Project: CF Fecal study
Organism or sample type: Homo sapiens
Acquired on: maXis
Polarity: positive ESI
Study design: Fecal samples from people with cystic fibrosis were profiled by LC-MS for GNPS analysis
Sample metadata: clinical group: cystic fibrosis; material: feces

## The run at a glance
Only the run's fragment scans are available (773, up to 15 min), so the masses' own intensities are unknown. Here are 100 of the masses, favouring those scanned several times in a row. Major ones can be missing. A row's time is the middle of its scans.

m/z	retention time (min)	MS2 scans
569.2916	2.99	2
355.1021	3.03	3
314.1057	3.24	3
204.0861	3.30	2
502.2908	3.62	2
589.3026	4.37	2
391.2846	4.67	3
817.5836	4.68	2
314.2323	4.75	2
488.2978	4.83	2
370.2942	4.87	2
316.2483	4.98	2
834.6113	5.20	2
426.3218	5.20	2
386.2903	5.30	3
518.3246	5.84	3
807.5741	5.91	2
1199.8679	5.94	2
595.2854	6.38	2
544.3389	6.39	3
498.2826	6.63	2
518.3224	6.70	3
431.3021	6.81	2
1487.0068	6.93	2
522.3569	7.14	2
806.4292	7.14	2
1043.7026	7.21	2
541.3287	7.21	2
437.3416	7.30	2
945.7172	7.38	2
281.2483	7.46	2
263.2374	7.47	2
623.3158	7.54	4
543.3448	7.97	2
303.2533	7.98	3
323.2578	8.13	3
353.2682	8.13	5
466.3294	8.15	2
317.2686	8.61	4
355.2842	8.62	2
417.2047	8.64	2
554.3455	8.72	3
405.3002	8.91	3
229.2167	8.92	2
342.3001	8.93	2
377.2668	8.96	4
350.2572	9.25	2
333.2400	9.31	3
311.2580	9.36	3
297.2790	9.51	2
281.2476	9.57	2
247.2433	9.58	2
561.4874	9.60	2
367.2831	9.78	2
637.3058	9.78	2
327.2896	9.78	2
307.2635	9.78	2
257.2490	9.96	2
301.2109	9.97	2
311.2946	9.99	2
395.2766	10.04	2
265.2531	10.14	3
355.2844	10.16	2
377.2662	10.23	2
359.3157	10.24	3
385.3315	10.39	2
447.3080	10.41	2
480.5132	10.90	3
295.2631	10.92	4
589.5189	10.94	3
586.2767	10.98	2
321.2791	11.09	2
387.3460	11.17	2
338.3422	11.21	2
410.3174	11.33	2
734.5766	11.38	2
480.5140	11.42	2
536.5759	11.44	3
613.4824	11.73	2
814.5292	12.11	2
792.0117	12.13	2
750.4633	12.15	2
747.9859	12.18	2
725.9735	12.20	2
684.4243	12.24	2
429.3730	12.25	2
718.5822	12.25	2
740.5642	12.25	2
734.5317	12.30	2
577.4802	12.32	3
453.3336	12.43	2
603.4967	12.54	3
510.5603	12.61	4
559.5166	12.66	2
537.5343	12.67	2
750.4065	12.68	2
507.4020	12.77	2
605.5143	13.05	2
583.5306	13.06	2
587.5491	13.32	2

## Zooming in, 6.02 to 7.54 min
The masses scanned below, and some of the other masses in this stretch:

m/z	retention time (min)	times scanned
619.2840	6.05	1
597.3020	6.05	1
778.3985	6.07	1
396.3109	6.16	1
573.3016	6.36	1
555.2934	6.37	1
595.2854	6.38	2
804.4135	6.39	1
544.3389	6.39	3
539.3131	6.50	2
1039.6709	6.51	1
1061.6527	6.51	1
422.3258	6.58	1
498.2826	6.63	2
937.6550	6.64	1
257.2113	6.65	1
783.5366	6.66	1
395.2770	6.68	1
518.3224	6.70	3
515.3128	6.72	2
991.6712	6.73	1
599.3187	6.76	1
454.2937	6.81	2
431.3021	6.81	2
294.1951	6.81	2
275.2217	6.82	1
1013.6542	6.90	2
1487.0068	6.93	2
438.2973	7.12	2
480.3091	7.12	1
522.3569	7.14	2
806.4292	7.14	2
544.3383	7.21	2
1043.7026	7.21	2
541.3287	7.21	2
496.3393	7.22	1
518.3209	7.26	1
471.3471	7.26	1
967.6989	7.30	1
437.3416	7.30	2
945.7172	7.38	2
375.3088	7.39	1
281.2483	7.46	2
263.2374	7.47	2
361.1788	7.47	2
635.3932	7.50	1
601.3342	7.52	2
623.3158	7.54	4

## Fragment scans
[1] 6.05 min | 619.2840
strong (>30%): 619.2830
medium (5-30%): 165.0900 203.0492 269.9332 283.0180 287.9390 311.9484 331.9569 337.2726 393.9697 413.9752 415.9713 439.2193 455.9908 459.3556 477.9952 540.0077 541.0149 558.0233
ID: Likely the lipid LPI 18:2 (C27H49O12P, [M+Na]+).

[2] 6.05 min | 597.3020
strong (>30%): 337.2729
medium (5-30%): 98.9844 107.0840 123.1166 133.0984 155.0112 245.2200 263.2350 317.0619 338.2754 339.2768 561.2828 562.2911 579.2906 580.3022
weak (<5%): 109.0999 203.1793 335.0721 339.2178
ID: Appears at about the same time as scan 1, and together they fit one molecule, C27H49O12P, as [M+Na]+ there and [M+H]+ here. A weak lead: LPI 18:2, C27H49O12P, [M+H]+. Estimated probability 0.64.
Peak formulas, by exact mass: 98.9844 H4O4P+; 123.1166 C9H15+; 155.0112 C3H8O5P+; 203.1793 C15H23+; 263.2350 C18H31O+; 317.0619 C9H18O10P+; 335.0721 C9H20O11P+; 337.2729 C21H37O3+; 339.2178 C19H31O5+; 561.2828 C27H46O10P+ (2 H2O lost); 579.2906 C27H48O11P+ (H2O lost)

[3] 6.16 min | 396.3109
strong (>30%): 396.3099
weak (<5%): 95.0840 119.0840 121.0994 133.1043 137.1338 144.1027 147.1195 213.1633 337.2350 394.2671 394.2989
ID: Tentative composition C23H42NO4+.

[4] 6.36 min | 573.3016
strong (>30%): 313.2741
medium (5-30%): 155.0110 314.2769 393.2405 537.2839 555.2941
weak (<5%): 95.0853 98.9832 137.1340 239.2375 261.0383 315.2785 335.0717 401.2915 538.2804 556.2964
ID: Likely the lipid LPI 16:0 (C25H49O12P, [M+H]+). Estimated probability 0.87.
Peak formulas, by exact mass: 155.0110 C3H8O5P+; 313.2741 C19H37O3+; 393.2405 C19H38O6P+; 537.2839 C25H46O10P+ (2 H2O lost); 555.2941 C25H48O11P+ (H2O lost)

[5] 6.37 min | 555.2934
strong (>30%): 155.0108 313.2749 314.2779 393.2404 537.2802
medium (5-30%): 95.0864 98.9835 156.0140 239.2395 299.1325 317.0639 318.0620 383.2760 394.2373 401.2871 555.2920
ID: Comes out with scan 4, and the two masses fit one molecule, C25H49O12P, as [M+H]+ there and [M+H-H2O]+ here. A weak lead: LPI 16:0, C25H49O12P, [M+H-H2O]+. Estimated probability 0.52.
Peak formulas, by exact mass: 98.9835 H4O4P+; 155.0108 C3H8O5P+; 313.2749 C19H37O3+; 317.0639 C9H18O10P+; 393.2404 C19H38O6P+; 401.2871 C22H41O6+; 537.2802 C25H46O10P+ (H2O lost); 555.2920 C25H48O11P+ precursor

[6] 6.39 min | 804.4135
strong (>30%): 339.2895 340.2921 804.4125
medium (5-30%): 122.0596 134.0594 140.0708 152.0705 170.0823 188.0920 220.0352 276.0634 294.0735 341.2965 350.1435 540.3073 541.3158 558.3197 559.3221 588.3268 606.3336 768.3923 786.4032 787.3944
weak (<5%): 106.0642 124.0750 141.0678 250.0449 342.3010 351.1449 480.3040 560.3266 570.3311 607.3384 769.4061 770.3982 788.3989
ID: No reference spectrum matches. Formula: undetermined. Losses from the precursor: H2O to 786.4032, 2 H2O to 768.3923. Low-mass fragments fit 140.0708 C7H10NO2+.

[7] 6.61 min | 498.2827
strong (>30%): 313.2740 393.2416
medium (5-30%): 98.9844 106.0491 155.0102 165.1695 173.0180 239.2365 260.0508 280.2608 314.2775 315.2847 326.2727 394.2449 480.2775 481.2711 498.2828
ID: The ion is C22H45NO9P+. Estimated probability 1.00. Likely class: Glycerophospholipids.
Peak formulas, by exact mass: 98.9844 H4O4P+; 106.0491 C3H8NO3+; 155.0102 C3H8O5P+; 239.2365 C16H31O+; 313.2740 C19H37O3+; 393.2416 C19H38O6P+; 498.2828 C22H45NO9P+ precursor

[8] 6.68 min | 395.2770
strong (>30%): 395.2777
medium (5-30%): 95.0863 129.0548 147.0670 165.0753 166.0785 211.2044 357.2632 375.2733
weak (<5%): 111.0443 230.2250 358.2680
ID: Tentative composition C21H40NaO5+. Another ion of the same compound would help confirm this. Estimated probability 0.64.
Peak formulas, by exact mass: 95.0863 C7H11+; 111.0443 C6H7O2+; 129.0548 C6H9O3+; 165.0753 C6H13O5+; 211.2044 C14H27O+; 357.2632 C20H37O5+ (CH3Na lost); 395.2777 C21H40NaO5+ precursor

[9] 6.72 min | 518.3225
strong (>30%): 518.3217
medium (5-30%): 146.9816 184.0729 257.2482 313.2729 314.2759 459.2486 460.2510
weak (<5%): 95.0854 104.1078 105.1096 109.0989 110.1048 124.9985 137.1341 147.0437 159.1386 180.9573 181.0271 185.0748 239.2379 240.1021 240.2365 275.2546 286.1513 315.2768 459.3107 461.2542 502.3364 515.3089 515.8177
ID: The ion is C24H50NNaO7P+. Estimated probability 1.00. Likely class: Glycerophospholipids.
Peak formulas, by exact mass: 95.0854 C7H11+; 104.1078 C5H14NO+; 146.9816 C2H5NaO4P+; 239.2379 C16H31O+; 257.2482 C16H33O2+; 313.2729 C19H37O3+; 459.2486 C21H41NaO7P+ (C3H9N lost); 518.3217 C24H50NNaO7P+ precursor

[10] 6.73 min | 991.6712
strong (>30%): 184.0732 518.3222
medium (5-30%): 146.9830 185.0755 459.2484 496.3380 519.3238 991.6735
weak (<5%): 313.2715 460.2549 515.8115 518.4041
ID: A weak lead: LPC 16:0, C24H50NO7P, [2M+H]+. Another ion of the same compound would help confirm this. Estimated probability 0.53.
Peak formulas, by exact mass: 146.9830 C4H4O4P+; 184.0732 C5H15NO4P+; 496.3380 C24H51NO7P+; 518.3222 C26H49NO7P+; 991.6735 C48H101N2O14P2+ precursor

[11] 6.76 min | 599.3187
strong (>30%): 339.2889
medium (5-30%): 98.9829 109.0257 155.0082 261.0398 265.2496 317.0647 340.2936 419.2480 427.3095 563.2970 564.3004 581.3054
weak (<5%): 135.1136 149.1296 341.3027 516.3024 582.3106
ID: Likely formula C27H51O12P ([M+H]+, ion C27H52O12P+). Estimated probability 0.82. Likely class: Glycerophospholipids. This scan alone may not settle the call.
Peak formulas, by exact mass: 261.0398 C13H9O6+; 339.2889 C21H39O3+; 563.2970 C27H48O10P+ (2 H2O lost); 581.3054 C27H50O11P+ (H2O lost)

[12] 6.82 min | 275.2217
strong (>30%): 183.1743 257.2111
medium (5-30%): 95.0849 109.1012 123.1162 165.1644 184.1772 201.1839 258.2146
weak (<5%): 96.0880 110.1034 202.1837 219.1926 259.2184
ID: The ion is C15H31O4+. Estimated probability 1.00. Likely class: Glycerolipids.
Peak formulas, by exact mass: 95.0849 C7H11+; 109.1012 C8H13+; 123.1162 C9H15+; 165.1644 C12H21+; 183.1743 C12H23O+ (C3H8O3 lost); 201.1839 C12H25O2+ (C3H6O2 lost); 257.2111 C15H29O3+ (H2O lost)

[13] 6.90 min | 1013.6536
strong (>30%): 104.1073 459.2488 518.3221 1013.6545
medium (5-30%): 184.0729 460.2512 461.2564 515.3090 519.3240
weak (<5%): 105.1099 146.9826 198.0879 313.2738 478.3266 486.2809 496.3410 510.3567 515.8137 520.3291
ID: The ion is C48H100N2NaO14P2+. Estimated probability 0.99. Likely class: Glycerophospholipids.
Peak formulas, by exact mass: 104.1073 C5H14NO+; 146.9826 C2H5NaO4P+; 1013.6545 C48H100N2NaO14P2+ precursor

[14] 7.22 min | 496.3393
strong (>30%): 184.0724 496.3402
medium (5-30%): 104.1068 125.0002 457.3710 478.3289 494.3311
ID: lysophosphatidylcholine; LPC 16:0; C24H50NO7P; [M+H]+.
Peak formulas, by exact mass: 104.1068 C5H14NO+; 125.0002 C2H6O4P+; 184.0724 C5H15NO4P+; 478.3289 C24H49NO6P+ (H2O lost); 496.3402 C24H51NO7P+ precursor

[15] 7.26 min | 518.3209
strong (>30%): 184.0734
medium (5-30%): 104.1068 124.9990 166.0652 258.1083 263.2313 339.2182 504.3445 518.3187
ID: Elutes with scan 14, and the two masses fit one molecule, C24H50NO7P, as [M+H]+ there and [M+Na]+ here. From this scan alone: Likely formula C26H48NO7P ([M+H]+, ion C26H49NO7P+). Estimated probability 0.86. Likely class: Glycerophospholipids.
Peak formulas, by exact mass: 104.1068 C5H14NO+; 124.9990 C2H6O4P+; 166.0652 C12H8N+; 184.0734 C5H15NO4P+; 258.1083 C8H21NO6P+; 518.3187 C26H49NO7P+ precursor

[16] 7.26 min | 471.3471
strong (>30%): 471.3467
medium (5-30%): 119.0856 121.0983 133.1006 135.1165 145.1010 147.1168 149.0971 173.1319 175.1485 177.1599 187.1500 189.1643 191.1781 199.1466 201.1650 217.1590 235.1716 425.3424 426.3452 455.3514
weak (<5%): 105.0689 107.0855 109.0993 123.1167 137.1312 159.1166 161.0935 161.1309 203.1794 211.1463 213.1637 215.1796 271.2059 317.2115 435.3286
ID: The ion is C30H47O4+. Estimated probability 1.00. Likely class: Prenol lipids.
Possible structures for C30H46O4 [M+H]+ (probability): enoxolone, CC1(C(=O)O)CCC2(C)CCC3(C)C(=CC(=O)C4C5(C)CCC(O)C(C)(C)C5CCC43C)C2C1 7%; CC1(OC=O)CCC2(C)CCC3(C)C(=CC(=O)C4C5(C)CCC(O)C(C)(C)C5CCC43C)C2C1 5%; C=C(C)C1CCC2(C(=O)O)CCC3(C)C(CCC4C5(C)CCC(=O)C(C)(CO)C5CCC43C)C12 3%; something else 85%
Peak formulas, by exact mass: 105.0689 C8H9+; 107.0855 C8H11+; 119.0856 C9H11+; 123.1167 C9H15+; 133.1006 C10H13+; 135.1165 C10H15+; 145.1010 C11H13+; 147.1168 C11H15+; 159.1166 C12H15+; 173.1319 C13H17+; 175.1485 C13H19+; 189.1643 C14H21+; 191.1781 C14H23+; 203.1794 C15H23+; 213.1637 C16H21+; 215.1796 C16H23+; 217.1590 C15H21O+; 271.2059 C19H27O+; 317.2115 C20H29O3+; 425.3424 C29H45O2+ (CH2O2 lost)

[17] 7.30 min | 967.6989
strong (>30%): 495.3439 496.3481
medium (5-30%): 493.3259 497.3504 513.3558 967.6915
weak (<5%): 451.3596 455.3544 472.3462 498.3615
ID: The ion is C60H96NaO8+. This scan alone may not settle the call. Estimated probability 0.94.
Peak formulas, by exact mass: 493.3259 C30H46NaO4+; 967.6915 C60H96NaO8+ precursor

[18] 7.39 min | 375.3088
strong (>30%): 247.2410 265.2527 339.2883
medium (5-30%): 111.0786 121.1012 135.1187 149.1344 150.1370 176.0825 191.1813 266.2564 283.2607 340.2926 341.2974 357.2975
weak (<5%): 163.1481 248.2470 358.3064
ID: Likely the lipid MG 18:0;O (C21H42O5, [M+H]+). Estimated probability 0.75.
Peak formulas, by exact mass: 121.1012 C9H13+; 163.1481 C12H19+; 247.2410 C18H31+; 265.2527 C18H33O+; 339.2883 C21H39O3+ (2 H2O lost); 357.2975 C21H41O4+ (H2O lost)

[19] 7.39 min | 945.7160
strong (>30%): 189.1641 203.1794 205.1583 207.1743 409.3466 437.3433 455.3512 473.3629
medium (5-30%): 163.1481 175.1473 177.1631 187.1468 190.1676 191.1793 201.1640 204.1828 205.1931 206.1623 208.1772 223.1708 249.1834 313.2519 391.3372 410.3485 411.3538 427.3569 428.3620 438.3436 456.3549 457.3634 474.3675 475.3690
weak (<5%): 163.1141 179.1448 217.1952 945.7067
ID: The ion is C60H97O8+. Estimated probability 0.97. Likely class: Prenol lipids.
Peak formulas, by exact mass: 163.1481 C12H19+; 175.1473 C13H19+; 177.1631 C13H21+; 187.1468 C14H19+; 189.1641 C14H21+; 191.1793 C14H23+; 201.1640 C15H21+; 203.1794 C15H23+; 205.1583 C14H21O+; 207.1743 C14H23O+; 217.1952 C16H25+; 249.1834 C16H25O2+; 313.2519 C22H33O+; 391.3372 C29H43+; 409.3466 C29H45O+; 427.3569 C29H47O2+; 437.3433 C30H45O2+; 455.3512 C30H47O3+; 473.3629 C30H49O4+; 945.7067 C60H97O8+ precursor

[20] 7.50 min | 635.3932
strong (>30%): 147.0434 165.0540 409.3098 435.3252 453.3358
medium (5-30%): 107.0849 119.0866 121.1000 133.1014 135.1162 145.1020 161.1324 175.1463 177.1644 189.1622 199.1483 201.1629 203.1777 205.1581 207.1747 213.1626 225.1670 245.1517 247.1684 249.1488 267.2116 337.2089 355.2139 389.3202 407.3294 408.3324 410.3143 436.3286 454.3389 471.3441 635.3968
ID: Likely formula C39H54O7 ([M+H]+, ion C39H55O7+). Estimated probability 0.92.
Peak formulas, by exact mass: 107.0849 C8H11+; 121.1000 C9H13+; 133.1014 C10H13+; 135.1162 C10H15+; 145.1020 C11H13+; 147.0434 C9H7O2+; 161.1324 C12H17+; 165.0540 C9H9O3+; 177.1644 C13H21+; 199.1483 C15H19+; 201.1629 C15H21+; 205.1581 C14H21O+; 207.1747 C14H23O+; 213.1626 C16H21+; 247.1684 C16H23O2+; 249.1488 C15H21O3+; 267.2116 C20H27+; 389.3202 C29H41+; 407.3294 C29H43O+; 409.3098 C28H41O2+; 435.3252 C30H43O2+; 453.3358 C30H45O3+; 471.3441 C30H47O4+; 635.3968 C39H55O7+ precursor

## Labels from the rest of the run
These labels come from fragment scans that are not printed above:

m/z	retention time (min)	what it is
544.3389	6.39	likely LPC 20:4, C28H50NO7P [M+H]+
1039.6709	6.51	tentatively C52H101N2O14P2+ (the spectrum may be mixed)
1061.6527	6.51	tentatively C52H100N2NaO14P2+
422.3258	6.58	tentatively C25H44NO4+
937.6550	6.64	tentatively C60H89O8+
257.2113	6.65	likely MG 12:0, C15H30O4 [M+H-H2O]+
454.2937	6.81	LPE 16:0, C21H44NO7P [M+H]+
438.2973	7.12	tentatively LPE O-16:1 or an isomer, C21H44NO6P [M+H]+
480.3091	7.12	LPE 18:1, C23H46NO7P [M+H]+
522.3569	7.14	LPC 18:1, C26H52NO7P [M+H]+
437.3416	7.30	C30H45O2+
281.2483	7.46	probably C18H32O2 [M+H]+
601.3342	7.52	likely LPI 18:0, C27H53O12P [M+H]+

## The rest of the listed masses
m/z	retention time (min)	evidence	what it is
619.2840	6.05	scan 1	likely LPI 18:2, C27H49O12P [M+Na]+
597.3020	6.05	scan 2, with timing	probably [M+H]+ of the molecule that gives 619.2840 (likely LPI 18:2)
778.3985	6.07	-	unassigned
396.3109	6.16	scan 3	tentatively C23H42NO4+
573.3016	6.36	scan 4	likely LPI 16:0, C25H49O12P [M+H]+
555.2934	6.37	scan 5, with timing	probably [M+H-H2O]+ of the molecule that gives 573.3016 (likely LPI 16:0)
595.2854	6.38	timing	probably [M+Na]+ of the molecule that gives 573.3016 (likely LPI 16:0)
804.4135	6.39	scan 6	unassigned
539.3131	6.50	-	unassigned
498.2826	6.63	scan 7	C22H45NO9P+
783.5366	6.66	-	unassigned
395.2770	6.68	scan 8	tentatively C21H40NaO5+
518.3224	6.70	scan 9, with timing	probably [M+Na]+ of the molecule that gives 991.6712 (tentatively LPC 16:0)
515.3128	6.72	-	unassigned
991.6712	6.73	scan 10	tentatively LPC 16:0, C24H50NO7P [2M+H]+
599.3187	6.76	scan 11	probably C27H51O12P [M+H]+
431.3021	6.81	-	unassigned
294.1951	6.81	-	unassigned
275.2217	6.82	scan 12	C15H31O4+
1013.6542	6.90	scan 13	C48H100N2NaO14P2+
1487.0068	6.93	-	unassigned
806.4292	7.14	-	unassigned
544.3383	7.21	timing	probably [M+Na]+ of the molecule that gives 522.3569 (LPC 18:1)
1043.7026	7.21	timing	probably [2M+H]+ of the molecule that gives 522.3569 (LPC 18:1)
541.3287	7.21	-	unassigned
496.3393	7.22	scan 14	LPC 16:0, C24H50NO7P [M+H]+
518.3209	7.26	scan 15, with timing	probably C26H48NO7P [M+H]+, though it may just be [M+Na]+ of the molecule that gives 496.3393 (LPC 16:0)
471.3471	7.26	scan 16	C30H47O4+
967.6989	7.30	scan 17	probably C60H96NaO8+
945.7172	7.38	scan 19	C60H97O8+
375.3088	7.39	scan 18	likely MG 18:0;O, C21H42O5 [M+H]+
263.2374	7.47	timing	probably [M+H-H2O]+ of the molecule that gives 281.2483 (C18H32O2)
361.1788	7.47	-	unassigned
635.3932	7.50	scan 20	probably C39H54O7 [M+H]+
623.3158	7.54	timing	probably [M+Na]+ of the molecule that gives 601.3342 (likely LPI 18:0)

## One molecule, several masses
- At 6.05 min, 2 masses probably come from one molecule, likely LPI 18:2 (C27H49O12P): 619.2840 [M+Na]+ and 597.3020 [M+H]+.
- At 6.36 min, 3 masses probably come from one molecule, likely LPI 16:0 (C25H49O12P): 573.3016 [M+H]+, 595.2854 [M+Na]+ and 555.2934 [M+H-H2O]+.
- At 6.73 min, 2 masses probably come from one molecule, tentatively LPC 16:0 (C24H50NO7P): 991.6712 [2M+H]+ and 518.3224 [M+Na]+.
- At 7.14 min, 3 masses probably come from one molecule, LPC 18:1 (C26H52NO7P): 522.3569 [M+H]+, 544.3383 [M+Na]+ and 1043.7026 [2M+H]+.
- At 7.46 min, 2 masses probably come from one molecule, C18H32O2: 281.2483 [M+H]+ and 263.2374 [M+H-H2O]+.
- At 7.52 min, 2 masses probably come from one molecule, likely LPI 18:0 (C27H53O12P): 601.3342 [M+H]+ and 623.3158 [M+Na]+.